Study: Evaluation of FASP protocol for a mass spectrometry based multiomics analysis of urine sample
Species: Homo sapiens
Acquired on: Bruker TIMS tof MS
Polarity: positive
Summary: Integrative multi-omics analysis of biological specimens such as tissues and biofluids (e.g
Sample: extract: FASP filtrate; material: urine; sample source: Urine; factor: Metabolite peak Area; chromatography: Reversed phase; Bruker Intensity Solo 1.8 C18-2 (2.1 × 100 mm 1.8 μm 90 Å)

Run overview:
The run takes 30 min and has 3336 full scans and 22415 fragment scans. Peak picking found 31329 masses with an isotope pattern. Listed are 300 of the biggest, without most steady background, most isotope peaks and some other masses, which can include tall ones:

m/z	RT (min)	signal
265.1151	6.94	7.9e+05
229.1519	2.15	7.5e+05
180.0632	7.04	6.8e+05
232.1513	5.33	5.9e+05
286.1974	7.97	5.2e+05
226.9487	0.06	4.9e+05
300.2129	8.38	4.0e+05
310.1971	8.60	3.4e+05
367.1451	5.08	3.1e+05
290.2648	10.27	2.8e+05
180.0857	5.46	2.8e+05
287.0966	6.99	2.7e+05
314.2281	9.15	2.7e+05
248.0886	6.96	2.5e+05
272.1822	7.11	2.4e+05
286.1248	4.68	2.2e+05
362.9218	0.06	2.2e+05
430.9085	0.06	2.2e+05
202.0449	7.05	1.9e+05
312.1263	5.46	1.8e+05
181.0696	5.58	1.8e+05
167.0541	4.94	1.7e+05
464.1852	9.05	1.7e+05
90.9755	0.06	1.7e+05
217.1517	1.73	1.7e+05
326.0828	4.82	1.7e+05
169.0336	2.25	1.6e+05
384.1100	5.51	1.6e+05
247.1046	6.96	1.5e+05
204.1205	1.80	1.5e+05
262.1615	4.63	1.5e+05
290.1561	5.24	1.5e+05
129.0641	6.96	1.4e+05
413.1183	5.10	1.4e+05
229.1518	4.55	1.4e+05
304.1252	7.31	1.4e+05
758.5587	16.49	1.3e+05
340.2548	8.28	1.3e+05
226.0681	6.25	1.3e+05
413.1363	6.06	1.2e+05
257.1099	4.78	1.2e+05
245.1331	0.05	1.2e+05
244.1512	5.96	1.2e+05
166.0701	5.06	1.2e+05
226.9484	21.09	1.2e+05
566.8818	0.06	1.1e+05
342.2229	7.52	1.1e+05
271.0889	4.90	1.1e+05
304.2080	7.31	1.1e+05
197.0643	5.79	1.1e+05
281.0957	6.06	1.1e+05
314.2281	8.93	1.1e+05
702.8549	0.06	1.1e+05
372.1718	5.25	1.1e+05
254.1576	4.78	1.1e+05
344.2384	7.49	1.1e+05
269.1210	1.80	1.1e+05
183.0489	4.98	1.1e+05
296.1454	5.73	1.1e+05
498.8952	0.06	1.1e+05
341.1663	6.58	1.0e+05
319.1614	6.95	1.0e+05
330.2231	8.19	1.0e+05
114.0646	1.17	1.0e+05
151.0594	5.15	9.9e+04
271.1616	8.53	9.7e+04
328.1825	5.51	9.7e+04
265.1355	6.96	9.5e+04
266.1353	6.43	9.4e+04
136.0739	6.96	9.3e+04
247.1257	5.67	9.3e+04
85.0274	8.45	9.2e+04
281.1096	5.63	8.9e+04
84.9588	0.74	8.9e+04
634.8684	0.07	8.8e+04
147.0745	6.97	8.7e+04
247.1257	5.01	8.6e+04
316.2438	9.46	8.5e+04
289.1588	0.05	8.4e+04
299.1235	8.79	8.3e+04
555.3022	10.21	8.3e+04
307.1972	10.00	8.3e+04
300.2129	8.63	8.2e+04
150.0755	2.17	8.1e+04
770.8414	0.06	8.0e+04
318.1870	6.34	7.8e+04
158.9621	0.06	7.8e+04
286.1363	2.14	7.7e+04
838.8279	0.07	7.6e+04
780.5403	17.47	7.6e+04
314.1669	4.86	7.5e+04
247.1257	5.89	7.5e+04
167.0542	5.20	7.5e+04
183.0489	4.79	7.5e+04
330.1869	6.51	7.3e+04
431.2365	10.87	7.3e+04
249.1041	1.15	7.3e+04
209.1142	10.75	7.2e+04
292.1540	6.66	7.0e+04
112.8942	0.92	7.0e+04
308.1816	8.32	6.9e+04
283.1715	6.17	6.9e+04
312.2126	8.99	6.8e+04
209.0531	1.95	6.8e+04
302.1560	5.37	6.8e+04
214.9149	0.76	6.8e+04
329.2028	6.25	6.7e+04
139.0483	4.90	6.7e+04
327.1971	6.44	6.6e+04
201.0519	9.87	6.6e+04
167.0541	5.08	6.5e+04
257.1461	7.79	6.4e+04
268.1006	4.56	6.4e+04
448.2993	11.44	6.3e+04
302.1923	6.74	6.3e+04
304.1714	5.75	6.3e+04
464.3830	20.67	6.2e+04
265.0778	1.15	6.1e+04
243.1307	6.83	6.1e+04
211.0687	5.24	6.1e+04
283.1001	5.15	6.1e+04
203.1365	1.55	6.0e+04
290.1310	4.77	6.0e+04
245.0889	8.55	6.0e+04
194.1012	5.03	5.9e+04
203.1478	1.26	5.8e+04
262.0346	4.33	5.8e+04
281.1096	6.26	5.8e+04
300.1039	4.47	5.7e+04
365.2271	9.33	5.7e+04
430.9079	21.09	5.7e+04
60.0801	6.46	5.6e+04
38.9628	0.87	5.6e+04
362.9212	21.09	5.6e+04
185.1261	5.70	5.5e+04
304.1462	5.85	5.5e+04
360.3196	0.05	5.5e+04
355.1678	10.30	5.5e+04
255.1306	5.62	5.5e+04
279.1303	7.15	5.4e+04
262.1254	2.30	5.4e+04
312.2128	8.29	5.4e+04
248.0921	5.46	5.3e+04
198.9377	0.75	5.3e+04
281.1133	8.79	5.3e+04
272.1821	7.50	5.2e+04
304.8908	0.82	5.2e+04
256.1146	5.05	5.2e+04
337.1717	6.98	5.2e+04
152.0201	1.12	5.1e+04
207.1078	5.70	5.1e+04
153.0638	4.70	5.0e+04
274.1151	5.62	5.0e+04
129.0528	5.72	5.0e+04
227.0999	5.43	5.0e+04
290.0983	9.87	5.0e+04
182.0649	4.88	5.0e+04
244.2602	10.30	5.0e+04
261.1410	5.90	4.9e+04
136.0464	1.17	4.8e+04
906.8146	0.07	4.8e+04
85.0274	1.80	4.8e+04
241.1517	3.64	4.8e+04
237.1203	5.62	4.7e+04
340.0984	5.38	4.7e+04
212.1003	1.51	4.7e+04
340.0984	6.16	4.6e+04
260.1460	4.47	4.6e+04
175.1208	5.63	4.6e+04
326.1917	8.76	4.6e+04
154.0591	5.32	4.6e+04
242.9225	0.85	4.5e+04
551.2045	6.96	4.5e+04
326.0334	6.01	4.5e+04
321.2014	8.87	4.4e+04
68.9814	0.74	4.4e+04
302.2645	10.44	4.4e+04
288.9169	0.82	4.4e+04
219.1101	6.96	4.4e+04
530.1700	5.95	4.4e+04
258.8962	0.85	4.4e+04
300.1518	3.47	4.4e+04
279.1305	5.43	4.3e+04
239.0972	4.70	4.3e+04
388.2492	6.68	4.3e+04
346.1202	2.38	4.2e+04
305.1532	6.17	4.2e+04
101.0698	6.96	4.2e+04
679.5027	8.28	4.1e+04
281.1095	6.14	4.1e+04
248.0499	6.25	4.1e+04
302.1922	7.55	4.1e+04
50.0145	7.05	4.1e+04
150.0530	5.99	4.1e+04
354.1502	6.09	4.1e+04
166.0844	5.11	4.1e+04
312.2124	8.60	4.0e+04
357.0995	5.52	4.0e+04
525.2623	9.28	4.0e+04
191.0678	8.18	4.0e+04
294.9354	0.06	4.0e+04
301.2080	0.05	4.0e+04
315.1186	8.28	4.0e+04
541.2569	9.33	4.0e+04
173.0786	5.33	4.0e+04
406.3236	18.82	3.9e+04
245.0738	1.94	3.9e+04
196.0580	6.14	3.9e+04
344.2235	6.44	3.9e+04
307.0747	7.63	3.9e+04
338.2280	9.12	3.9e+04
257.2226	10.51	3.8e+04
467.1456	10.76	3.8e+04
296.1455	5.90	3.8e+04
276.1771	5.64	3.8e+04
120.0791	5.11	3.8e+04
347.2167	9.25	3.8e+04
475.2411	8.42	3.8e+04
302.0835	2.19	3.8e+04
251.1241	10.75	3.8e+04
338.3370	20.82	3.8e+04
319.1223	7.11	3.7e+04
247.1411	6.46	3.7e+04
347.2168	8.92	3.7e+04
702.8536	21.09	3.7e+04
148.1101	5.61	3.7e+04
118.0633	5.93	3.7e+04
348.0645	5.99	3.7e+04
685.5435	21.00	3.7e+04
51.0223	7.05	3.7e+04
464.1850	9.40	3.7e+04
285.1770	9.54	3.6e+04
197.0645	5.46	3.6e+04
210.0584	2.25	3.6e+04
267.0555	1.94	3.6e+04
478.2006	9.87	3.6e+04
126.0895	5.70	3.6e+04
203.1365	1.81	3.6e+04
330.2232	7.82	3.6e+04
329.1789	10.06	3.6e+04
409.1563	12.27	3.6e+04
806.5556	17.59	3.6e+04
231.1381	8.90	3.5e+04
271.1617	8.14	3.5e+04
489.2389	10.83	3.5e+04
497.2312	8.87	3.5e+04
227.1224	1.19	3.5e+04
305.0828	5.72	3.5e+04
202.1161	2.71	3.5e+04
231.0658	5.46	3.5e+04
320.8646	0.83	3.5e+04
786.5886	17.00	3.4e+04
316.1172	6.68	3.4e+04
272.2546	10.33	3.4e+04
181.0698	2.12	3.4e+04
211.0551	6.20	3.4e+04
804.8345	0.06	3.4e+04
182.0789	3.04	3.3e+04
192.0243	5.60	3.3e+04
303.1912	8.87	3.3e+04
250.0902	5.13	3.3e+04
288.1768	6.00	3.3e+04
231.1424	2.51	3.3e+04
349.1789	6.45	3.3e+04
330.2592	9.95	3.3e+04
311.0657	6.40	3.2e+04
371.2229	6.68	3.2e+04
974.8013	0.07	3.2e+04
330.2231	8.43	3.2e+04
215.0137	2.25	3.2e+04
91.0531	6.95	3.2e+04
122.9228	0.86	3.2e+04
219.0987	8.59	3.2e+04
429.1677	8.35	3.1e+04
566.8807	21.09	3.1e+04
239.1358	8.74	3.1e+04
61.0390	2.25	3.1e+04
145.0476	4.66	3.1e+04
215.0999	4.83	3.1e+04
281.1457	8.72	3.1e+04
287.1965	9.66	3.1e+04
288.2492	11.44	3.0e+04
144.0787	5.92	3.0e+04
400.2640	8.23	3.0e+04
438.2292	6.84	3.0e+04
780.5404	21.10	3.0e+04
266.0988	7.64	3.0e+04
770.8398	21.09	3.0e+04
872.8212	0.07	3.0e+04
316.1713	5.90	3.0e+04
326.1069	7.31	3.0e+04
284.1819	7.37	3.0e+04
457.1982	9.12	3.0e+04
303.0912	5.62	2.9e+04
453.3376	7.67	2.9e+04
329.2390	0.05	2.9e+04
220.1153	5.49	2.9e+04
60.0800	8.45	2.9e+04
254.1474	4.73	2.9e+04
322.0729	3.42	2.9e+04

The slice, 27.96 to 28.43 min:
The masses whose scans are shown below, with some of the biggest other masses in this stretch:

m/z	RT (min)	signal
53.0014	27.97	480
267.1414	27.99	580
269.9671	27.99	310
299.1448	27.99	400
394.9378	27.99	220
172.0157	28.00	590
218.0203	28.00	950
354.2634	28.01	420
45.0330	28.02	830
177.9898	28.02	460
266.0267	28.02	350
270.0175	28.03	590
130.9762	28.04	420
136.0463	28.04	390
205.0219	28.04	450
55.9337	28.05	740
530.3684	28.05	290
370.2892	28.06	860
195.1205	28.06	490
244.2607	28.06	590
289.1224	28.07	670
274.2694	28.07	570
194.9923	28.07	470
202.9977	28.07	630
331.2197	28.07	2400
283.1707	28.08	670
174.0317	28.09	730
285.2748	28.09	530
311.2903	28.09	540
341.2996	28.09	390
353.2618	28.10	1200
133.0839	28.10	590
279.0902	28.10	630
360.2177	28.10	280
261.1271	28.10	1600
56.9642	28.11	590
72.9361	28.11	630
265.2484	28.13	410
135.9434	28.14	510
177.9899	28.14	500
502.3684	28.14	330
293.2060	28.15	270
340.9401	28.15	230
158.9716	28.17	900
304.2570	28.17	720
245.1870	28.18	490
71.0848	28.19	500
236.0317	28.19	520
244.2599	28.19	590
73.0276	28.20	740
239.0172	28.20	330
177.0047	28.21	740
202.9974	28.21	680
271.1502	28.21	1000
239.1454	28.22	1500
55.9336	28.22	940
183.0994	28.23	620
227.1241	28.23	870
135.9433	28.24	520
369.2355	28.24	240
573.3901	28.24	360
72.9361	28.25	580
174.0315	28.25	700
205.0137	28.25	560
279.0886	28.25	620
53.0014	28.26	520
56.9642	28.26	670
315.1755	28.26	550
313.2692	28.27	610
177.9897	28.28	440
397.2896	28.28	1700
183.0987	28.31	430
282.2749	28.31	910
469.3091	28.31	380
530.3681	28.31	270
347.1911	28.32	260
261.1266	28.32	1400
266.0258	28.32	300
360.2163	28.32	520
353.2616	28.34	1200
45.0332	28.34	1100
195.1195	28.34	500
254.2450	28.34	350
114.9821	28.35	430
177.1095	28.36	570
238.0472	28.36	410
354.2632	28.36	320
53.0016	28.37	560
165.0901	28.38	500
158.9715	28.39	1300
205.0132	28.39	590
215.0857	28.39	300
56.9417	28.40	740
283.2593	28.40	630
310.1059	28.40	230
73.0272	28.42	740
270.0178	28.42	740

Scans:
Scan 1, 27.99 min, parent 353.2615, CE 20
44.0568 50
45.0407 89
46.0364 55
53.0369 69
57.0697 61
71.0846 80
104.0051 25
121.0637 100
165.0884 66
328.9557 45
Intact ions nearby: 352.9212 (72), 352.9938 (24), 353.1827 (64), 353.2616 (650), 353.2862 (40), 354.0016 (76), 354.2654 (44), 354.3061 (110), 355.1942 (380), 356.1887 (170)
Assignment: By mass alone: 71.0846 C5H11+, 57.0697 C4H9+.

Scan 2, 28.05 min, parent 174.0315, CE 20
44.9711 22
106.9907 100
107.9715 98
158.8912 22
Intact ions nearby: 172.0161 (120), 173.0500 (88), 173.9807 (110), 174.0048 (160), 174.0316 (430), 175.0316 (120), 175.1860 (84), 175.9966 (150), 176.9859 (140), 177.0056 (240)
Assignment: Likely Tiazotic acid, Cc1nc(SCC(=O)O)n[nH]1 (C5H7N3O2S, [M+H]+). Much of the strong signal is not assigned to this ion.

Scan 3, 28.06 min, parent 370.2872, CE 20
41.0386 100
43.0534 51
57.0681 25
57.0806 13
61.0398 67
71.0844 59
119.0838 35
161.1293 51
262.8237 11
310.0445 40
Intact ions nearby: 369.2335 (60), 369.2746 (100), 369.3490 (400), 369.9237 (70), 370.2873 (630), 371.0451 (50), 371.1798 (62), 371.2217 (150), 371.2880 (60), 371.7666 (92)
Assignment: By mass alone: 71.0844 C5H11+, 57.0681 C4H9+, 43.0534 C3H7+, 41.0386 C3H5+. Formula candidates: C20H40N3OS+ 0.22.

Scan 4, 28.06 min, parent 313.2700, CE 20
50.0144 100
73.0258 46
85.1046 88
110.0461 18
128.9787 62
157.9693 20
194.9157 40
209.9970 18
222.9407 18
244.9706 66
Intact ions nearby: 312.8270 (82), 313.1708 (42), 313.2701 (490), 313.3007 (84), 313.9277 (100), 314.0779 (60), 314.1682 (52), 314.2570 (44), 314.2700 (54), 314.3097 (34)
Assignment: Ion formula probably C19H37O3+. This scan alone may not settle the call. Much of the strong signal is not assigned to this ion.

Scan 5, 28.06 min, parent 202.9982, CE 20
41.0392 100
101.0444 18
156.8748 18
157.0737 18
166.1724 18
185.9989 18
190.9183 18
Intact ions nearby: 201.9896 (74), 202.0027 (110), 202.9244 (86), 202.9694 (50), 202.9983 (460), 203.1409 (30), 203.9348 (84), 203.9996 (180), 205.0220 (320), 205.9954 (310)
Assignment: Not annotated.

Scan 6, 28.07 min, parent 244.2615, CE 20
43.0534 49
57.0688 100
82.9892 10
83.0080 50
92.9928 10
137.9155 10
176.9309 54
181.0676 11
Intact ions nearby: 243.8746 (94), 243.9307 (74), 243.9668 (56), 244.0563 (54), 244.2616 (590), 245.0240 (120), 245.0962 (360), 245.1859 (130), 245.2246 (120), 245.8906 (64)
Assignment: Ion formula probably C15H34NO+.
Annotated peaks:
  m/z 57.0688 C4H9+
  m/z 43.0534 C3H7+

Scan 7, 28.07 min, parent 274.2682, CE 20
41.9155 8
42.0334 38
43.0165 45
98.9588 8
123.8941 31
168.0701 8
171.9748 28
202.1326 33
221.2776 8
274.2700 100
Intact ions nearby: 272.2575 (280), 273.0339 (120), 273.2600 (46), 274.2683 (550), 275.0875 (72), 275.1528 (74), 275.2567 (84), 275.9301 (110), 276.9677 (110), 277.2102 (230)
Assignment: By mass alone: 43.0165 C2H3O+, 42.0334 C2H4N+.

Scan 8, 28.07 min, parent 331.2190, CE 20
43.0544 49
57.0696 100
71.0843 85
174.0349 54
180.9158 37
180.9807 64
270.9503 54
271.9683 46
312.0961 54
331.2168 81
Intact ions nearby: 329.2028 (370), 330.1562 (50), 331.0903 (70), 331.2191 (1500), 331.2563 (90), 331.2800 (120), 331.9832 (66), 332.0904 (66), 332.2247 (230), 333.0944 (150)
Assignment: By mass alone: 71.0843 C5H11+, 57.0696 C4H9+, 43.0544 C3H7+.

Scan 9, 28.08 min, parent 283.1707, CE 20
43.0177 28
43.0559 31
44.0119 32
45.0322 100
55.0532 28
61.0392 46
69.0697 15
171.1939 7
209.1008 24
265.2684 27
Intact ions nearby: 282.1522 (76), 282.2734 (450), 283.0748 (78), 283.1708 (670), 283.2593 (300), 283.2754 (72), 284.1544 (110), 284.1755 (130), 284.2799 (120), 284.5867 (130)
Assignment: By mass alone: 69.0697 C5H9+, 55.0532 C4H7+, 45.0322 C2H5O+, 43.0177 C2H3O+.

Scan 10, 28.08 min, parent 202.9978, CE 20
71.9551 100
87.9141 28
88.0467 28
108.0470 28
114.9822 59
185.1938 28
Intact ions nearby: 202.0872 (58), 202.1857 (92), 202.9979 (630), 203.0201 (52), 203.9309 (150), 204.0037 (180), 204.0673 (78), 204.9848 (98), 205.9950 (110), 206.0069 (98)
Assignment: Reads as iron adduct ion (FeC6H11O4+). This scan alone may not settle the call.

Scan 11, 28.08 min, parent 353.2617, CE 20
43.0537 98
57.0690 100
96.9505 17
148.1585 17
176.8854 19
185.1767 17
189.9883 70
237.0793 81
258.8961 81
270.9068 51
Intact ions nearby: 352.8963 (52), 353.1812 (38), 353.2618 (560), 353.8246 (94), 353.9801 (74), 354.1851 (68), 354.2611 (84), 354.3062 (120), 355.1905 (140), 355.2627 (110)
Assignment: By mass alone: 57.0690 C4H9+, 43.0537 C3H7+.

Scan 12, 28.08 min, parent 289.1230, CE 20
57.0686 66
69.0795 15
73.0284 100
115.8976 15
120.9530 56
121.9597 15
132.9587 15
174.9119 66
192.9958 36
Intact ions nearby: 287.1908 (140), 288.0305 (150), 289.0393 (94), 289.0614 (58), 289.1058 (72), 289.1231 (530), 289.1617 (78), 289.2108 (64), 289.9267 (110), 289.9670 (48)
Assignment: By mass alone: 73.0284 C3H5O2+, 57.0686 C4H9+.

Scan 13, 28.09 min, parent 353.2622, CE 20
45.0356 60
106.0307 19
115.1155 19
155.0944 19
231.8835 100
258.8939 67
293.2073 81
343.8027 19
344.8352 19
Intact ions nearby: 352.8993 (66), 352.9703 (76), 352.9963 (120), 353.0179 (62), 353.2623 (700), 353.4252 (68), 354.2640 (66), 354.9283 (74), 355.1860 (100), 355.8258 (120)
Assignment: Ion formula probably C21H37O4+. Another ion of the same compound would help confirm this. Much of the strong signal is not assigned to this ion.

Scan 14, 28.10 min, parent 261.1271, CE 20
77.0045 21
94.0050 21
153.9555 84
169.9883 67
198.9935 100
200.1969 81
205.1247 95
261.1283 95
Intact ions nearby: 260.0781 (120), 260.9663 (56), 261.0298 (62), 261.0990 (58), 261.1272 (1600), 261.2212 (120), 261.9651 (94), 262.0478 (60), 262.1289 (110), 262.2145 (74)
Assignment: Ion formula probably C10H22NaO6+. Another ion of the same compound would help confirm this. Much of the strong signal is not assigned to this ion.

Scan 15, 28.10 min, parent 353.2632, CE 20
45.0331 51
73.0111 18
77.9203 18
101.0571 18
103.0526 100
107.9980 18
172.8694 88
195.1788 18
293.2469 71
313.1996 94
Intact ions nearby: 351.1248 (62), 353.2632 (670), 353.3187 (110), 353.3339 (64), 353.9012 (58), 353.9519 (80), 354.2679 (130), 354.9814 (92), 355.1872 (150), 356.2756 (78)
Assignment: Ion formula probably C19H38NaO4+. Another ion of the same compound would help confirm this. Much of the strong signal is not assigned to this ion.

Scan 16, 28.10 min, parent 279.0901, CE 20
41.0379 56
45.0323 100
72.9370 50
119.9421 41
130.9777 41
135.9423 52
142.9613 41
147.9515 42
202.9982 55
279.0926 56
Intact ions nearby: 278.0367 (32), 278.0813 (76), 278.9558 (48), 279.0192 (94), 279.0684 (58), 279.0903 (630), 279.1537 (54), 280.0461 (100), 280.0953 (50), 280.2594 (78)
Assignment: By mass alone: 45.0323 C2H5O+, 41.0379 C3H5+.

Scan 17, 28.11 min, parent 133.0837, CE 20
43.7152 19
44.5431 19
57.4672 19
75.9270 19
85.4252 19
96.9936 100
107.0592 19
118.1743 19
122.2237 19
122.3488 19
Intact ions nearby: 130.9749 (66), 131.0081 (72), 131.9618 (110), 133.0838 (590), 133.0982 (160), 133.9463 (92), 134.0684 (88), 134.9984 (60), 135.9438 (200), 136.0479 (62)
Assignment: Ion formula probably C6H13O3+. This scan alone may not settle the call. Much of the strong signal is not assigned to this ion.

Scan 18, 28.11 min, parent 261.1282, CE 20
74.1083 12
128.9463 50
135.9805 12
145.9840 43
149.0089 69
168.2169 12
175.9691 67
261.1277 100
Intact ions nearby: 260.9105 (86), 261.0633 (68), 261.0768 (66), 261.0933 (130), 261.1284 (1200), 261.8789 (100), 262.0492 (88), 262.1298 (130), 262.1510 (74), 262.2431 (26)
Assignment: Composition C10H22NaO6+; not identified further. Another ion of the same compound would help confirm this. Much of the strong signal is not assigned to this ion.

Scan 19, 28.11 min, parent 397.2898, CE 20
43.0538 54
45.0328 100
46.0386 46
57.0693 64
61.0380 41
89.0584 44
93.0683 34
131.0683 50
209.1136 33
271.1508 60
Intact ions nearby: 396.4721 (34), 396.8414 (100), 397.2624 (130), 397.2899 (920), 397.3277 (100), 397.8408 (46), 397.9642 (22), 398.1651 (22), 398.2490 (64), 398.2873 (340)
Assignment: By mass alone: 89.0584 C4H9O2+, 57.0693 C4H9+, 45.0328 C2H5O+, 43.0538 C3H7+. Commonly read as 89.0584 (polyethylene glycol unit), though other structures fit.

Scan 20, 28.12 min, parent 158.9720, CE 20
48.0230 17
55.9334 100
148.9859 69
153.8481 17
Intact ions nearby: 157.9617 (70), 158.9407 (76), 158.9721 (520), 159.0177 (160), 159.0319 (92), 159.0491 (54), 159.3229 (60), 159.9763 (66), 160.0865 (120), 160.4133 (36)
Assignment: Likely inorganic or metal-containing ion.

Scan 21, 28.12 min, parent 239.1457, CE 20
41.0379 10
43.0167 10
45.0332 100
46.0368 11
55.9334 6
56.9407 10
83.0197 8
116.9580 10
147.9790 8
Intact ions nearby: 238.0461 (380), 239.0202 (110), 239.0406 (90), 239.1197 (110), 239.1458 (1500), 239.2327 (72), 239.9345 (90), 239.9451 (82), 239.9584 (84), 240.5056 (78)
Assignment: Likely formula C10H22O6 ([M+H]+, ion C10H23O6+). Likely class: Organooxygen compounds. This scan alone may not settle the call.
Annotated peaks:
  m/z 45.0332 C2H5O+
  m/z 43.0167 C2H3O+
  m/z 41.0379 C3H5+
Structure candidates for C10H22O6 [M+H]+, most likely first:
  pentaethylene glycol, OCCOCCOCCOCCOCCO: 26%
  other: 74%

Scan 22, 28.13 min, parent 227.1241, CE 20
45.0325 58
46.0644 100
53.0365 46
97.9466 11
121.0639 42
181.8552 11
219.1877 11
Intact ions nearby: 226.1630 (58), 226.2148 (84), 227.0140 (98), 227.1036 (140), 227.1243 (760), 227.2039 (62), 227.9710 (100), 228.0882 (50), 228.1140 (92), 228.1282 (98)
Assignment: By mass alone: 46.0644 C2H8N+, 45.0325 C2H5O+.

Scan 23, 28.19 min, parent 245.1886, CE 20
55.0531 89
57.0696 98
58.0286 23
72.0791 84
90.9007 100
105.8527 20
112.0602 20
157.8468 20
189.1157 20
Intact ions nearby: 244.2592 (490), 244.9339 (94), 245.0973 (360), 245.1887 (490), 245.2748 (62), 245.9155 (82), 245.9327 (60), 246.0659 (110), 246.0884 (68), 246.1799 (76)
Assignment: By mass alone: 58.0286 C2H4NO+, 57.0696 C4H9+, 55.0531 C4H7+. The spectrum may be mixed.

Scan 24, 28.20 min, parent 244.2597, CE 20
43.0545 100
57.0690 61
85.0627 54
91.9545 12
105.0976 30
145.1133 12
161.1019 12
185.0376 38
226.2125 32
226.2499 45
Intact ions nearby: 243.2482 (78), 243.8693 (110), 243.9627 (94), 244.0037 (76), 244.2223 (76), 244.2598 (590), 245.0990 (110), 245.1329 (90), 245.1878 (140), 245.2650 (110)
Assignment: Ion formula probably C15H34NO+. This scan alone may not settle the call.
Annotated peaks:
  m/z 226.2499 C15H32N+ (H2O lost)
  m/z 85.0627 C5H9O+
  m/z 57.0690 C4H9+
  m/z 43.0545 C3H7+
Structure candidates for C15H33NO [M+H]+, most likely first:
  laurixamine, CCCCCCCCCCCCOCCCN: 21%
  other: 79%

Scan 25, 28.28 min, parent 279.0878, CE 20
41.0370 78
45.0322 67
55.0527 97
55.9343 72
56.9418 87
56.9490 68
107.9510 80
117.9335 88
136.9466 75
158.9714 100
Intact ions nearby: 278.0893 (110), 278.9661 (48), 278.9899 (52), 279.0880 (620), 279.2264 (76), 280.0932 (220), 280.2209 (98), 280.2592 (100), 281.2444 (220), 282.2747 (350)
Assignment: By mass alone: 55.0527 C4H7+, 45.0322 C2H5O+, 41.0370 C3H5+.

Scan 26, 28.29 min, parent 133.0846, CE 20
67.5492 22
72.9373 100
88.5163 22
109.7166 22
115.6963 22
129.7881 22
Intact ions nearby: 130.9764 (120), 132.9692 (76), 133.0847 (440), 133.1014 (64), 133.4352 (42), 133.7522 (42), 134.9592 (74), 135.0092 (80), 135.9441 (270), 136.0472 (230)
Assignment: Ion formula probably C6H13O3+. This scan alone may not settle the call. Much of the strong signal is not assigned to this ion.

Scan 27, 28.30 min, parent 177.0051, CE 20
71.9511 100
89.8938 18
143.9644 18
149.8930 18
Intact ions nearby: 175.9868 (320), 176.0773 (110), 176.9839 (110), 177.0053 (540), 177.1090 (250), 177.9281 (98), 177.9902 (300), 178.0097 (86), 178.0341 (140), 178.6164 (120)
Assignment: Likely inorganic or metal-containing ion.

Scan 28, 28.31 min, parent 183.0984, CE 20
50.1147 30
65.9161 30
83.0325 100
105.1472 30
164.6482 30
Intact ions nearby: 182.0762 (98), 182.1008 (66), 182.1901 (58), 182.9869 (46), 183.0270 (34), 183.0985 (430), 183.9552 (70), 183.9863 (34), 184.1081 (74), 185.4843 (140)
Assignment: Ion formula probably C10H15O3+. This scan alone may not settle the call. Much of the strong signal is not assigned to this ion.

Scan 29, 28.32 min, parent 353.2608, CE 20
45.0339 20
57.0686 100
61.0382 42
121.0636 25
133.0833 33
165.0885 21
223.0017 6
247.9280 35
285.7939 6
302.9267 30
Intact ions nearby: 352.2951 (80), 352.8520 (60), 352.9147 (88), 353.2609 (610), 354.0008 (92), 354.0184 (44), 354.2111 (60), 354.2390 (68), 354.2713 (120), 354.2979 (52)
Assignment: By mass alone: 57.0686 C4H9+, 45.0339 C2H5O+.

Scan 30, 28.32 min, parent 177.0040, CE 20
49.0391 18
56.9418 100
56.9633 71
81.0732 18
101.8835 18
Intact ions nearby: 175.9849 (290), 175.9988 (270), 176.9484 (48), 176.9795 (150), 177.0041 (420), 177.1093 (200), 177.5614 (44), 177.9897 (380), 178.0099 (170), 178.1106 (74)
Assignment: Likely inorganic or metal-containing ion. The spectrum may be mixed.

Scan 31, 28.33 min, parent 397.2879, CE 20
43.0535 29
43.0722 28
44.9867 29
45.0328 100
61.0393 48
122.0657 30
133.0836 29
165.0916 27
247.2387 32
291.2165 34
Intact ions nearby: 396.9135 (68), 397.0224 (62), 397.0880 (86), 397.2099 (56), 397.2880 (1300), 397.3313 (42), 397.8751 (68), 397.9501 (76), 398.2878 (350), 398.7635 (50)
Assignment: By mass alone: 45.0328 C2H5O+, 43.0535 C3H7+.

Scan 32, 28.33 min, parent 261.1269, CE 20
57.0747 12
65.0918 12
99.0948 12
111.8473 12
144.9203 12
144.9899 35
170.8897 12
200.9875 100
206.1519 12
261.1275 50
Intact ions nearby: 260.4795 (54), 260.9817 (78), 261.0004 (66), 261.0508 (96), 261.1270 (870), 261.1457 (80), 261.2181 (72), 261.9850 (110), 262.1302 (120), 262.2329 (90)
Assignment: Ion formula probably C10H22NaO6+. Another ion of the same compound would help confirm this. Much of the strong signal is not assigned to this ion.

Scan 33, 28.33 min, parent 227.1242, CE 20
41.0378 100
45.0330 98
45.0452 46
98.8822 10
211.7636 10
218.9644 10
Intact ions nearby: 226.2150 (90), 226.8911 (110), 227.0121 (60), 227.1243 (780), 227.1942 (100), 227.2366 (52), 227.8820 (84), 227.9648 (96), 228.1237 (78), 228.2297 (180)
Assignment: By mass alone: 45.0330 C2H5O+, 41.0378 C3H5+.

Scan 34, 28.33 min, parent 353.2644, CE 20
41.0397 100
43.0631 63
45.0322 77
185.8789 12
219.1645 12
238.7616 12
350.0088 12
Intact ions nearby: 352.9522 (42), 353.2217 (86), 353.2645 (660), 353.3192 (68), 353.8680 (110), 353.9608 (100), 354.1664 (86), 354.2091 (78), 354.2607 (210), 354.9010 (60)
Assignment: By mass alone: 45.0322 C2H5O+, 41.0397 C3H5+.

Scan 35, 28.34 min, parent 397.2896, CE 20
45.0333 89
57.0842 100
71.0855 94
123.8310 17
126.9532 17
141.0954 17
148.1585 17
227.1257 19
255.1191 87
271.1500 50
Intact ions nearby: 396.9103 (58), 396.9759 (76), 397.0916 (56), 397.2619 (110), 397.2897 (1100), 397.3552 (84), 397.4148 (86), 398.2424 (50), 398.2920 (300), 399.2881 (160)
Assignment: By mass alone: 71.0855 C5H11+, 45.0333 C2H5O+.

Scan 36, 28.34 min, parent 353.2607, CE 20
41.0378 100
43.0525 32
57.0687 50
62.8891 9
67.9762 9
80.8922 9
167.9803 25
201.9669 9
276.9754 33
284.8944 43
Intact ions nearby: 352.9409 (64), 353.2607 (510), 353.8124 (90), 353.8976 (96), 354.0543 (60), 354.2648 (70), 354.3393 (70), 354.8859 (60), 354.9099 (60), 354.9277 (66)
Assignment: By mass alone: 57.0687 C4H9+, 43.0525 C3H7+, 41.0378 C3H5+.

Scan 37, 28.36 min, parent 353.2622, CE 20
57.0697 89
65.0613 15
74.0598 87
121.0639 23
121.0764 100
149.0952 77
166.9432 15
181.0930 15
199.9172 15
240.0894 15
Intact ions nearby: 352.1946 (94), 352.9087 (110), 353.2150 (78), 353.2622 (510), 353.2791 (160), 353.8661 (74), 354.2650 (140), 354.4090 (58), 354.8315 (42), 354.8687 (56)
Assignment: By mass alone: 74.0598 C3H8NO+, 57.0697 C4H9+. The spectrum may be mixed.

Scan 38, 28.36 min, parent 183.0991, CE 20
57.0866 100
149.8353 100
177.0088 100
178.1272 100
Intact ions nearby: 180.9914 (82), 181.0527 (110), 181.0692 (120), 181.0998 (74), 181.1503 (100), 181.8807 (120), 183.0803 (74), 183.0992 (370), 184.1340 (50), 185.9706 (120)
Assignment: Ion formula probably C10H15O3+. This scan alone may not settle the call. Much of the strong signal is not assigned to this ion.

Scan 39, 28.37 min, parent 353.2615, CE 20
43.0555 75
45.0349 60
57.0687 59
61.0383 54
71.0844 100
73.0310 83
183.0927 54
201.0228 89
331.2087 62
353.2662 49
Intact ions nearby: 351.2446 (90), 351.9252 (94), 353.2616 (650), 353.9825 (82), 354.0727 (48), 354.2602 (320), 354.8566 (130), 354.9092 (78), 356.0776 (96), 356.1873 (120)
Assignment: By mass alone: 71.0844 C5H11+, 57.0687 C4H9+, 45.0349 C2H5O+, 43.0555 C3H7+.

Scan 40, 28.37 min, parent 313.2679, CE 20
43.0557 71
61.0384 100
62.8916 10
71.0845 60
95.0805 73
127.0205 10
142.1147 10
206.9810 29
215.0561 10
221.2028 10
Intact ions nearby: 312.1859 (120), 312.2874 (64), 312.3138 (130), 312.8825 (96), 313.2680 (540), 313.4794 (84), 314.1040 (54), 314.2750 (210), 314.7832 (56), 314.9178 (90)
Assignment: Ion formula probably C19H37O3+. This scan alone may not settle the call. Much of the strong signal is not assigned to this ion.

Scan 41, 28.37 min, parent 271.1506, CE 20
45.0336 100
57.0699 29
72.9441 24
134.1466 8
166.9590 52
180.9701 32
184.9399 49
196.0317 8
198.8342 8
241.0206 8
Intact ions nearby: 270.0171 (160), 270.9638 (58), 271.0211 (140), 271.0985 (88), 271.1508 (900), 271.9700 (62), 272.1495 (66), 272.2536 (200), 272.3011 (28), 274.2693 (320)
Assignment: By mass alone: 57.0699 C4H9+, 45.0336 C2H5O+.

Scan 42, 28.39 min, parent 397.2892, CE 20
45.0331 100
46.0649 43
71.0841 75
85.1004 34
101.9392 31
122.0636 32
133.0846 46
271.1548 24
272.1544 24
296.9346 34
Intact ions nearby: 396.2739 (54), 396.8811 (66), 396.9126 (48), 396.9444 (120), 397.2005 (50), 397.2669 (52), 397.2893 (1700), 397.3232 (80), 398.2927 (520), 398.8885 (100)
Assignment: By mass alone: 85.1004 C6H13+, 71.0841 C5H11+, 46.0649 C2H8N+, 45.0331 C2H5O+.

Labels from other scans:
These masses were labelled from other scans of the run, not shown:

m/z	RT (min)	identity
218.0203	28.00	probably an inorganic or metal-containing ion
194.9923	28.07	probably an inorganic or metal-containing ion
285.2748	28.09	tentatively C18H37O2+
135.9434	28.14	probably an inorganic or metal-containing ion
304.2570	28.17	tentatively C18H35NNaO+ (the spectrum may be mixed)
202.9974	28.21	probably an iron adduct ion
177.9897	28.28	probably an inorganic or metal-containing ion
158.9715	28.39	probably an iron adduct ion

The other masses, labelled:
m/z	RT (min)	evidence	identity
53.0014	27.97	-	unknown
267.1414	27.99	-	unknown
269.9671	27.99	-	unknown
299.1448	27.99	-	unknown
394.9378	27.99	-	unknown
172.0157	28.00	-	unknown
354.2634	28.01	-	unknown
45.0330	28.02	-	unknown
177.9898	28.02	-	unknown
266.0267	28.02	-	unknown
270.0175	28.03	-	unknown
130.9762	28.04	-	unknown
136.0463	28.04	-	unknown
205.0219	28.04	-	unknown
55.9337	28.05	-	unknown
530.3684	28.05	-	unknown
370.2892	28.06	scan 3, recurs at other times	unknown (perhaps background, or a peak's tail)
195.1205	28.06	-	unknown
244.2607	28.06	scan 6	tentatively C15H34NO+
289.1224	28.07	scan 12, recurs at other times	unknown (perhaps background, or a peak's tail)
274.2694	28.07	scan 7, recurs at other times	unknown (perhaps background, or a peak's tail)
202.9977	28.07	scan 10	probably an iron adduct ion
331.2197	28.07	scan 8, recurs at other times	unknown (perhaps background, or a peak's tail)
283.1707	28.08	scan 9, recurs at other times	unknown (perhaps background, or a peak's tail)
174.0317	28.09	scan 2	likely Tiazotic acid, C5H7N3O2S [M+H]+ (the spectrum may be mixed)
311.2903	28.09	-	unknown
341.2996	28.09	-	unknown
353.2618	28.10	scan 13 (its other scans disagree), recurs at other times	tentatively C21H37O4+ (the spectrum may be mixed) (perhaps background, or a peak's tail)
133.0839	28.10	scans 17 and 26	tentatively C6H13O3+ (the spectrum may be mixed)
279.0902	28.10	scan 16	unknown
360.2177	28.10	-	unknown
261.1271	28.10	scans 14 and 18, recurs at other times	tentatively C10H22NaO6+ (the spectrum may be mixed) (perhaps background, or a peak's tail)
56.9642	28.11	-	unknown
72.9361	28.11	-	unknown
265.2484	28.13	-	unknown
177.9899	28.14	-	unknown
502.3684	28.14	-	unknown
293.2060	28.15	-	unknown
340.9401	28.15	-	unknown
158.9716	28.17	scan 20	probably an inorganic or metal-containing ion
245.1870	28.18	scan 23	unknown
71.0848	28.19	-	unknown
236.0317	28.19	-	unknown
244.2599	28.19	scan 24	tentatively C15H34NO+
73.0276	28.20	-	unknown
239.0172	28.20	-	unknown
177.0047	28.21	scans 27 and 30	probably an inorganic or metal-containing ion
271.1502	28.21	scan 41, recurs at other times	unknown (perhaps background, or a peak's tail)
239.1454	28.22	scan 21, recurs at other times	probably C10H22O6 [M+H]+ (perhaps background, or a peak's tail)
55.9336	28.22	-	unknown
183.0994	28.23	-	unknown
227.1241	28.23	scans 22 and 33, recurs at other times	unknown (perhaps background, or a peak's tail)
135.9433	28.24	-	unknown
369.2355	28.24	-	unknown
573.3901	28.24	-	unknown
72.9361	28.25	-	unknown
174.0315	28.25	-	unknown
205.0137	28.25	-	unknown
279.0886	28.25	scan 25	unknown
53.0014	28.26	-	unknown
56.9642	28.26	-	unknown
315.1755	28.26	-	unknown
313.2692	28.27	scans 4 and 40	tentatively C19H37O3+ (the spectrum may be mixed)
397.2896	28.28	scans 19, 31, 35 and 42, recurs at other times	unknown (perhaps background, or a peak's tail)
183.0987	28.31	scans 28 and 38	tentatively C10H15O3+ (the spectrum may be mixed)
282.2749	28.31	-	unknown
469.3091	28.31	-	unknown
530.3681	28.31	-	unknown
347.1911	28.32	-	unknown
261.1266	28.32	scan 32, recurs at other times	tentatively C10H22NaO6+ (the spectrum may be mixed) (perhaps background, or a peak's tail)
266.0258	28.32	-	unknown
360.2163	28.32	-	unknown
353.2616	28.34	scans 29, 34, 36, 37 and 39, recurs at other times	unknown (perhaps background, or a peak's tail)
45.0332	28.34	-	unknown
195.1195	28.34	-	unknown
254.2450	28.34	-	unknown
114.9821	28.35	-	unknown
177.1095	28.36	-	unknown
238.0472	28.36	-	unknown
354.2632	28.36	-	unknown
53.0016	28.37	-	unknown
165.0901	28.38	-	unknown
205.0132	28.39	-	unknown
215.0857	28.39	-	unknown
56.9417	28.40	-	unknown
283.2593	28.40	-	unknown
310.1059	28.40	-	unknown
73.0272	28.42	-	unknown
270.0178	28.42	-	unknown